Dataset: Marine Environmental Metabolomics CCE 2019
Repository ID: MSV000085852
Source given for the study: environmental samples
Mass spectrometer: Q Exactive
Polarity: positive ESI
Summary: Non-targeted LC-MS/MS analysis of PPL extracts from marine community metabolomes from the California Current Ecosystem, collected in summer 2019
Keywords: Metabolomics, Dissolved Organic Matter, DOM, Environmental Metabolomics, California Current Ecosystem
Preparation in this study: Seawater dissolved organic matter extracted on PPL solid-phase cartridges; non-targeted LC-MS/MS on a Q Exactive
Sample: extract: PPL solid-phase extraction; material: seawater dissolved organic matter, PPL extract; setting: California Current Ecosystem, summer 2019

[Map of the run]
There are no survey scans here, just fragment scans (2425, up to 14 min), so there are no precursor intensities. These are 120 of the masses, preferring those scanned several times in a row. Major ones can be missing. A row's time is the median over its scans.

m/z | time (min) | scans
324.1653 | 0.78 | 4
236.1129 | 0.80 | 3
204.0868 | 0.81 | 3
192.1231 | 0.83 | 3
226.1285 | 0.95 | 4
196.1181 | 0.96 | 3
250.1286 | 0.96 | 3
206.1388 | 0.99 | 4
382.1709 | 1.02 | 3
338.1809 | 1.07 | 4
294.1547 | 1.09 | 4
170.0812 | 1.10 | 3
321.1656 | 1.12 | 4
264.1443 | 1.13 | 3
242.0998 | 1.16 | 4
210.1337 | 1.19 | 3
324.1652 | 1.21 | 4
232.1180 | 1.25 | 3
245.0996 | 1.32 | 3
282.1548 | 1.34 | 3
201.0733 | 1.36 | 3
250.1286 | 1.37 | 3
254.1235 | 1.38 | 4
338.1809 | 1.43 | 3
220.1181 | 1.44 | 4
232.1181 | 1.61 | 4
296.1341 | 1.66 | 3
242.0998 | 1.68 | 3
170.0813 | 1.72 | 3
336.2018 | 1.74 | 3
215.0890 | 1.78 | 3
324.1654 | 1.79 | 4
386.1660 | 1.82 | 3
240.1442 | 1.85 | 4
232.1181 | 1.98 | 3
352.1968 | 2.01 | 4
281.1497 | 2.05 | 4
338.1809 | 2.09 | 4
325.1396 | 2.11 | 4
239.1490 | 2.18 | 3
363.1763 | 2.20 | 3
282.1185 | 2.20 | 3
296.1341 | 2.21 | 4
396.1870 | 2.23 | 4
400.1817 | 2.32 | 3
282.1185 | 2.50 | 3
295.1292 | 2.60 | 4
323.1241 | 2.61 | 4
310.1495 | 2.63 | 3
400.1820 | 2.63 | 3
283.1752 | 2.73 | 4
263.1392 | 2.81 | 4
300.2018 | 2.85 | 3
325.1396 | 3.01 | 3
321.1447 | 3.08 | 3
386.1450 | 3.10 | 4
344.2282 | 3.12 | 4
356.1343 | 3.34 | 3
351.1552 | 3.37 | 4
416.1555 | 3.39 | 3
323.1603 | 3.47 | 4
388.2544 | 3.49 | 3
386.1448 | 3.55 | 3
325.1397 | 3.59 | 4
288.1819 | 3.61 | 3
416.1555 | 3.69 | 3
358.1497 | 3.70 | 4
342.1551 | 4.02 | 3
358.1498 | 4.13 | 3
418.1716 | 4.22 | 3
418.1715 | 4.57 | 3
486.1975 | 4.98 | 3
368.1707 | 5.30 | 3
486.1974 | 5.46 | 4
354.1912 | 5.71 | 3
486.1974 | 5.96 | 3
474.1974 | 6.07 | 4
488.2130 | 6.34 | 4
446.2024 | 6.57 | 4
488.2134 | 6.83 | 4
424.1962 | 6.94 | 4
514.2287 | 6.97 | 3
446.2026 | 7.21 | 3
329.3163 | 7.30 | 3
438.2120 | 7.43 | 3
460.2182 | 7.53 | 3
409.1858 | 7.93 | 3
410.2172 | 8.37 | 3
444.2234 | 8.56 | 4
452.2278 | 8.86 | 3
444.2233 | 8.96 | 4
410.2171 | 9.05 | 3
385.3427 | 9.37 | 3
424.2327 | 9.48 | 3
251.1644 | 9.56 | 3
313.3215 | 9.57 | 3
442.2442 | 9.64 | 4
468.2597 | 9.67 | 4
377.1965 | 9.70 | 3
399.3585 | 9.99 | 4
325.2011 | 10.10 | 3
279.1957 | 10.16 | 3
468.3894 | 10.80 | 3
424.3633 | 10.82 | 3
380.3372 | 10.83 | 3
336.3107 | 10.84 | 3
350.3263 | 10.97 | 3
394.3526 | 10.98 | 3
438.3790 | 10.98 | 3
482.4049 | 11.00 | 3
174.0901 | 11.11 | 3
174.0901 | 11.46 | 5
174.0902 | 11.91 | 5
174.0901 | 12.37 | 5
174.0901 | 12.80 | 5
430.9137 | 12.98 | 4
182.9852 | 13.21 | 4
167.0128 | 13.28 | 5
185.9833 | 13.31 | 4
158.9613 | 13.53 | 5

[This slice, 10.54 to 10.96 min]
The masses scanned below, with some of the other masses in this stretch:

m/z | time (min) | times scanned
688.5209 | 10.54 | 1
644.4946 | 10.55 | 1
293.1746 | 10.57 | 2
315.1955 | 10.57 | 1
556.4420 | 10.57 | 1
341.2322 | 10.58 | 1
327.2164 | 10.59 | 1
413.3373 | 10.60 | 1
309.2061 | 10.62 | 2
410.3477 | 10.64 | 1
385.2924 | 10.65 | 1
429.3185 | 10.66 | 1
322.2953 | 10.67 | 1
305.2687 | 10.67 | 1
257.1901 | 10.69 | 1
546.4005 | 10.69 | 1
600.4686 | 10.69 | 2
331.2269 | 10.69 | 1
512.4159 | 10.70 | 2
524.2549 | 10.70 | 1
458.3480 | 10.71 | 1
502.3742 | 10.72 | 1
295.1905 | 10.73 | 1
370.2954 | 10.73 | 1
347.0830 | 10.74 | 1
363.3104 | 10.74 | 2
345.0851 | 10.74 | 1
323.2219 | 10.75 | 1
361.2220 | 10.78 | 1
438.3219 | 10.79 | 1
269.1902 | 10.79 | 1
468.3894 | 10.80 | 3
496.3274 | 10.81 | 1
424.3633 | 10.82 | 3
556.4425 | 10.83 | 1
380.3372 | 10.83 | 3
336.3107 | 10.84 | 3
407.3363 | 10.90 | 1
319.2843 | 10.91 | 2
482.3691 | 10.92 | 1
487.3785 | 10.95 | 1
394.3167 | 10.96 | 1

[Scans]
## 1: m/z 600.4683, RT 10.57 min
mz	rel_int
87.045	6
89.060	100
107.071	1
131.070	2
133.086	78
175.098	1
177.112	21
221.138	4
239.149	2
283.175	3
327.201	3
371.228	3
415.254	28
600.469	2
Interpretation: Likely Polidocanol, CCCCCCCCCCCCOCCOCCOCCOCCOCCOCCOCCOCCOCCO or a close isomer (C30H62O10, [M+NH4]+).
Annotated peaks:
600.469 = C30H66NO10+ (precursor)
415.254 = C18H39O10+
177.112 = C8H17O4+
133.086 = C6H13O3+
89.060 = C4H9O2+
87.045 = C4H7O2+

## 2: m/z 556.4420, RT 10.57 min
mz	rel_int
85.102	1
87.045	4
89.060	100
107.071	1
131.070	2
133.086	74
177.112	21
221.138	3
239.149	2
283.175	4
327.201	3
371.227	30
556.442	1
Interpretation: Likely Octaethylene glycol monododecyl ether, CCCCCCCCCCCCOCCOCCOCCOCCOCCOCCOCCOCCO or a close isomer (C28H58O9, [M+NH4]+). Likely class: Organooxygen compounds.
Annotated peaks:
556.442 = C28H62NO9+ (precursor)
177.112 = C8H17O4+
133.086 = C6H13O3+
89.060 = C4H9O2+
87.045 = C4H7O2+

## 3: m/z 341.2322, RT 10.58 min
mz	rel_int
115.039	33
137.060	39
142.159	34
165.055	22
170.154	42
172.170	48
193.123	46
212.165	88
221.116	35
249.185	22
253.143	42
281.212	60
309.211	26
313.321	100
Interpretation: Likely formula C19H32O5 ([M+H]+, ion C19H33O5+).

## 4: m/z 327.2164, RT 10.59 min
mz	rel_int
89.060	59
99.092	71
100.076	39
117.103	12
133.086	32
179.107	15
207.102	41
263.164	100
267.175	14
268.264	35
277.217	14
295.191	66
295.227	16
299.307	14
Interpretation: Ion formula probably C18H31O5+.
Annotated peaks:
295.191 = C17H27O4+
263.164 = C16H23O3+
179.107 = C11H15O2+

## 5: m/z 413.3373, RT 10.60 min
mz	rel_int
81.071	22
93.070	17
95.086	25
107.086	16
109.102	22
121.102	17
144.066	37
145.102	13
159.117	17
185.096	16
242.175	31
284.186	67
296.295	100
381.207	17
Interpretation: Fragments with one fitting formula: 145.102 C11H13+, 144.066 C6H10NO3+, 121.102 C9H13+, 109.102 C8H13+, 107.086 C8H11+, 95.086 C7H11+, 93.070 C7H9+, 81.071 C6H9+.

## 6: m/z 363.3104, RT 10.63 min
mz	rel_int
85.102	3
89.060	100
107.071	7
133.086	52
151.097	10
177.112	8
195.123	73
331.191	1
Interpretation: [M+H]+ of C20H42O5; a weak lead is 3,6,9,12-Tetraoxatetracosan-1-ol, CCCCCCCCCCCCOCCOCCOCCOCCO or something close to it. Likely class: Organooxygen compounds.
Annotated peaks:
195.123 = C8H19O5+
151.097 = C6H15O4+
107.071 = C4H11O3+

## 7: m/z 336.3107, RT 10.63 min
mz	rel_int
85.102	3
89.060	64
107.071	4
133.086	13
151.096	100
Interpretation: Likely Triethylene Glycol Monododecyl Ether, CCCCCCCCCCCCOCCOCCOCCO or a close isomer (C18H38O4, [M+NH4]+). Likely class: Organooxygen compounds.
Annotated peaks:
151.096 = C6H15O4+
107.071 = C4H11O3+

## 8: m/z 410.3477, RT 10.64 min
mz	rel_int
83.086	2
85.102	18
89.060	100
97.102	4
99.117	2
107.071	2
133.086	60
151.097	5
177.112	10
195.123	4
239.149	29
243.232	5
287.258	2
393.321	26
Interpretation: [M+NH4]+ of C21H44O6; a weak lead is 2-[2-[2-[2-(2-undecoxyethoxy)ethoxy]ethoxy]ethoxy]ethanol, CCCCCCCCCCCOCCOCCOCCOCCOCCO or something close to it. Likely class: Organooxygen compounds.
Annotated peaks:
393.321 = C21H45O6+
239.149 = C10H23O6+
195.123 = C8H19O5+
151.097 = C6H15O4+
85.102 = C6H13+

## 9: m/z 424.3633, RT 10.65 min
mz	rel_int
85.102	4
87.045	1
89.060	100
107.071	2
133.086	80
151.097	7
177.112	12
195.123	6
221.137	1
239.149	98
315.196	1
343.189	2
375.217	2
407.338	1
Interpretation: Likely Laureth-5, CCCCCCCCCCCCOCCOCCOCCOCCOCCO or a close isomer (C22H46O6, [M+NH4]+).
Annotated peaks:
239.149 = C10H23O6+
195.123 = C8H19O5+
151.097 = C6H15O4+
Candidates for C22H46O6 [M+NH4]+, with the chance of each:
Laureth-5, CCCCCCCCCCCCOCCOCCOCCOCCOCCO 49%
CCCCCCCCCCC(C)OCCOCCOCCOCCOCCO 17%
CCCCCCCCCC(CC)OCCOCCOCCOCCOCCO 9%
CCCCCCCC(CCCC)OCCOCCOCCOCCOCCO 4%
not listed 21%

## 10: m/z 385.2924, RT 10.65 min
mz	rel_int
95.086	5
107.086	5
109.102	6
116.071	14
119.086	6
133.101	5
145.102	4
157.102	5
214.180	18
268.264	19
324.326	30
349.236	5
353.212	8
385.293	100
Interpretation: Ion formula probably C20H42NaO5+. Another ion of the same compound would help confirm this.

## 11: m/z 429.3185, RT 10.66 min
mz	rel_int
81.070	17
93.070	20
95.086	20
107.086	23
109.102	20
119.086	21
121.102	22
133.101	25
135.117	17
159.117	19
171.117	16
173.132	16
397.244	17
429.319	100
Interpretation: [M+Na]+ of C22H46O6; a weak lead is Laureth-5, CCCCCCCCCCCCOCCOCCOCCOCCOCCO or something close to it. Another ion of the same compound would help confirm this.
Annotated peaks:
429.319 = C22H46NaO6+ (precursor)
171.117 = C13H15+
159.117 = C12H15+
135.117 = C10H15+
133.101 = C10H13+
121.102 = C9H13+
119.086 = C9H11+
109.102 = C8H13+
107.086 = C8H11+
95.086 = C7H11+
93.070 = C7H9+
81.070 = C6H9+

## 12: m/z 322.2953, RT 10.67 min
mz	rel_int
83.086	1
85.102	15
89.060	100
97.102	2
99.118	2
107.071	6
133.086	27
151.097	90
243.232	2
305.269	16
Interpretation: [M+NH4]+ of C17H36O4; a weak lead is 2-[2-(2-undecoxyethoxy)ethoxy]ethanol, CCCCCCCCCCCOCCOCCOCCO or something close to it. Likely class: Organooxygen compounds.
Annotated peaks:
305.269 = C17H37O4+
151.097 = C6H15O4+
107.071 = C4H11O3+
85.102 = C6H13+

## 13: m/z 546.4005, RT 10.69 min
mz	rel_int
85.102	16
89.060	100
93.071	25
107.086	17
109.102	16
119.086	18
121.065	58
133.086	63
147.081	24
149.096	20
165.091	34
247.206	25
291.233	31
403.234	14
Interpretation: [M+NH4]+ of C29H52O8; a weak lead is CCCCCCCCCc1ccc(OCCOCCOCCOCCOCCOCCOCCO)cc1 or something close to it.
Annotated peaks:
403.234 = C20H35O8+
291.233 = C19H31O2+
247.206 = C17H27O+
165.091 = C10H13O2+
149.096 = C10H13O+
147.081 = C10H11O+
121.065 = C8H9O+
119.086 = C9H11+
109.102 = C8H13+
107.086 = C8H11+
93.071 = C7H9+
85.102 = C6H13+
Candidates for C29H52O8 [M+NH4]+, with the chance of each:
CCCCCCCCCc1ccc(OCCOCCOCCOCCOCCOCCOCCO)cc1 23%
CCCCCCC(C)(C)c1ccc(OCCOCCOCCOCCOCCOCCOCCO)cc1 11%
CCCCCCCCCc1ccccc1OCCOCCOCCOCCOCCOCCOCCO 5%
CCC(C)CCC(CC)c1ccc(OCCOCCOCCOCCOCCOCCOCCO)cc1 4%
not listed 57%

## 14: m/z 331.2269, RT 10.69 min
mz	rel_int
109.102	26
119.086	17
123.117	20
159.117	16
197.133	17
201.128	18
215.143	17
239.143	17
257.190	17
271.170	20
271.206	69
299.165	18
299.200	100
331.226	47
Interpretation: Ion formula C21H31O3+; adduct and structure open.
Annotated peaks:
331.226 = C21H31O3+ (precursor)
271.206 = C19H27O+
271.170 = C18H23O2+
257.190 = C18H25O+
215.143 = C15H19O+
201.128 = C14H17O+
197.133 = C15H17+
159.117 = C12H15+
123.117 = C9H15+
119.086 = C9H11+
109.102 = C8H13+

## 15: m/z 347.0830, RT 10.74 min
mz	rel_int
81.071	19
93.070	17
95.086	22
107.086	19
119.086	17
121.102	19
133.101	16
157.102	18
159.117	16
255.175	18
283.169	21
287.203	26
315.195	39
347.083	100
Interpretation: Fragments with one fitting formula: 133.101 C10H13+, 121.102 C9H13+, 119.086 C9H11+, 107.086 C8H11+, 95.086 C7H11+, 93.070 C7H9+, 81.071 C6H9+.

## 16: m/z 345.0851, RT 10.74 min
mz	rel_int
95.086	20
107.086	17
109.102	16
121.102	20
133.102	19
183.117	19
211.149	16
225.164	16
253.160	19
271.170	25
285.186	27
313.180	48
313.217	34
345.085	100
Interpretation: Fragments with one fitting formula: 133.102 C10H13+, 121.102 C9H13+, 109.102 C8H13+, 107.086 C8H11+, 95.086 C7H11+.

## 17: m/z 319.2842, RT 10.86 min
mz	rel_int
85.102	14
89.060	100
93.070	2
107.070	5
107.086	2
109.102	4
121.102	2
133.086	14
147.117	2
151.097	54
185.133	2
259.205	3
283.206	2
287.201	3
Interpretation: This mass peaks at the same time as that of scan 7, and together they fit one molecule, C18H38O4, as [M+NH4]+ there and [M+H]+ here. Likely Triethylene Glycol Monododecyl Ether, CCCCCCCCCCCCOCCOCCOCCO or a close isomer (C18H38O4, [M+H]+). Likely class: Organooxygen compounds.
Annotated peaks:
151.097 = C6H15O4+
109.102 = C8H13+
107.070 = C4H11O3+
85.102 = C6H13+

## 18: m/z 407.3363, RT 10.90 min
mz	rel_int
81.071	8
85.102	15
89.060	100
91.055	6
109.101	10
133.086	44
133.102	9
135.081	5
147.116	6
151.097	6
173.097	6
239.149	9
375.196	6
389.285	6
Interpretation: This mass peaks at the same time as that of scan 9, and together they fit one molecule, C22H46O6, as [M+NH4]+ there and [M+H]+ here. [M+H]+ of C22H46O6; a weak lead is Laureth-5, CCCCCCCCCCCCOCCOCCOCCOCCOCCO or something close to it.
Annotated peaks:
239.149 = C10H23O6+
151.097 = C6H15O4+
147.116 = C11H15+
135.081 = C9H11O+
133.102 = C10H13+
109.101 = C8H13+
91.055 = C7H7+
85.102 = C6H13+
81.071 = C6H9+
Candidates for C22H46O6 [M+H]+, with the chance of each:
Laureth-5, CCCCCCCCCCCCOCCOCCOCCOCCOCCO 18%
not listed 82%

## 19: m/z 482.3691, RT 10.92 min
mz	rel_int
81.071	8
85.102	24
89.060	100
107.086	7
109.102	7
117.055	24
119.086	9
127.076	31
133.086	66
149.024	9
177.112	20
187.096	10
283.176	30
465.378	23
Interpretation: Likely formula C24H48O8 ([M+NH4]+, ion C24H52NO8+).
Annotated peaks:
283.176 = C12H27O7+
187.096 = C9H15O4+
177.112 = C8H17O4+
149.024 = C8H5O3+
133.086 = C6H13O3+
127.076 = C7H11O2+
119.086 = C9H11+
117.055 = C5H9O3+
109.102 = C8H13+
107.086 = C8H11+
89.060 = C4H9O2+
85.102 = C6H13+
81.071 = C6H9+

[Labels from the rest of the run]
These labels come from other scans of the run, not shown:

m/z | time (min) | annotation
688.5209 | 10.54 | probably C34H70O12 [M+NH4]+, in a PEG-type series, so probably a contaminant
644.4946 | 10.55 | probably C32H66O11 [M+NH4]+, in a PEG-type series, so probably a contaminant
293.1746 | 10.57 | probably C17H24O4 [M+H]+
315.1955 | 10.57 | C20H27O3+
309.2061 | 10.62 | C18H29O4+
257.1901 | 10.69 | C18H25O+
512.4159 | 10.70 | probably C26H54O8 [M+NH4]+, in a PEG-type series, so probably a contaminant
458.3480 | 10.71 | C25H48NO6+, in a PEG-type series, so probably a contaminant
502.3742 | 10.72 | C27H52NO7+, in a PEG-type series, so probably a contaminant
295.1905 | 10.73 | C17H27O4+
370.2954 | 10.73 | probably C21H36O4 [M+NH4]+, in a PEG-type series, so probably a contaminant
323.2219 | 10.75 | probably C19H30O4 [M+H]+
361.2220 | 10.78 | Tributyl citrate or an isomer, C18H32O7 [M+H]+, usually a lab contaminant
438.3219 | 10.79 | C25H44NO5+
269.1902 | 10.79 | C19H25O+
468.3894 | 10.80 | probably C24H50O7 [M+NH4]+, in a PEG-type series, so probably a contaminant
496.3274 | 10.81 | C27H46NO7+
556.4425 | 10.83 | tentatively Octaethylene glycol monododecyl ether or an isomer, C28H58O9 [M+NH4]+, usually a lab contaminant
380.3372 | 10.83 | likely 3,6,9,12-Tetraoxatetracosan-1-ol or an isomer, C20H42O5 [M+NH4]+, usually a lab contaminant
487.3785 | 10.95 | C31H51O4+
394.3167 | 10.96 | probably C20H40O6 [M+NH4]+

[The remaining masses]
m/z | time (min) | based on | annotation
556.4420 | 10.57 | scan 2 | likely Octaethylene glycol monododecyl ether or an isomer, C28H58O9 [M+NH4]+, usually a lab contaminant
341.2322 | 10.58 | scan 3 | probably C19H32O5 [M+H]+
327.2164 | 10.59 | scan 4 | tentatively C18H31O5+
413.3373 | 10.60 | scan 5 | no label
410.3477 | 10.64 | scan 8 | tentatively 2-[2-[2-[2-(2-undecoxyethoxy)ethoxy]ethoxy]ethoxy]ethanol or an isomer, C21H44O6 [M+NH4]+, usually a lab contaminant
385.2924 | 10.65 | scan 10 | tentatively C20H42NaO5+
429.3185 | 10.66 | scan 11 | tentatively Laureth-5 or an isomer, C22H46O6 [M+Na]+, usually a lab contaminant
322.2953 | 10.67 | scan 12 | tentatively 2-[2-(2-undecoxyethoxy)ethoxy]ethanol or an isomer, C17H36O4 [M+NH4]+, usually a lab contaminant
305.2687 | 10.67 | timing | probably [M+H]+ of the molecule that gives 322.2953 (tentatively 2-[2-(2-undecoxyethoxy)ethoxy]ethanol or an isomer), usually a lab contaminant
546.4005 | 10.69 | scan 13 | tentatively CCCCCCCCCc1ccc(OCCOCCOCCOCCOCCOCCOCCO)cc1 or an isomer, C29H52O8 [M+NH4]+, usually a lab contaminant
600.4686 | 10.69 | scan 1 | likely Polidocanol or an isomer, C30H62O10 [M+NH4]+, usually a lab contaminant
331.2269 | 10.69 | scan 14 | C21H31O3+
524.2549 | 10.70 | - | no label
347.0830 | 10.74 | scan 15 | no label
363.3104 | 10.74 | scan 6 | tentatively 3,6,9,12-Tetraoxatetracosan-1-ol or an isomer, C20H42O5 [M+H]+, usually a lab contaminant
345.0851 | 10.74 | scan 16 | no label
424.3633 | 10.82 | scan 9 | likely Laureth-5 or an isomer, C22H46O6 [M+NH4]+, usually a lab contaminant
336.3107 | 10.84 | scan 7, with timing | probably [M+NH4]+ of the molecule that gives 319.2843 (likely Triethylene Glycol Monododecyl Ether or an isomer), usually a lab contaminant
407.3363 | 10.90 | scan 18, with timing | probably [M+H]+ of the molecule that gives 424.3633 (likely Laureth-5 or an isomer), usually a lab contaminant
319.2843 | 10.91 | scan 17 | likely Triethylene Glycol Monododecyl Ether or an isomer, C18H38O4 [M+H]+, usually a lab contaminant
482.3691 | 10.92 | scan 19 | probably C24H48O8 [M+NH4]+

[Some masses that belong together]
- At 10.67 min, 2 masses probably come from one molecule, tentatively 2-[2-(2-undecoxyethoxy)ethoxy]ethanol or an isomer (C17H36O4), usually a lab contaminant: 322.2953 [M+NH4]+ and 305.2687 [M+H]+.
- At 10.82 min, 2 masses probably come from one molecule, likely Laureth-5 or an isomer (C22H46O6), usually a lab contaminant: 424.3633 [M+NH4]+ and 407.3363 [M+H]+.
- At 10.91 min, 2 masses probably come from one molecule, likely Triethylene Glycol Monododecyl Ether or an isomer (C18H38O4), usually a lab contaminant: 319.2843 [M+H]+ and 336.3107 [M+NH4]+.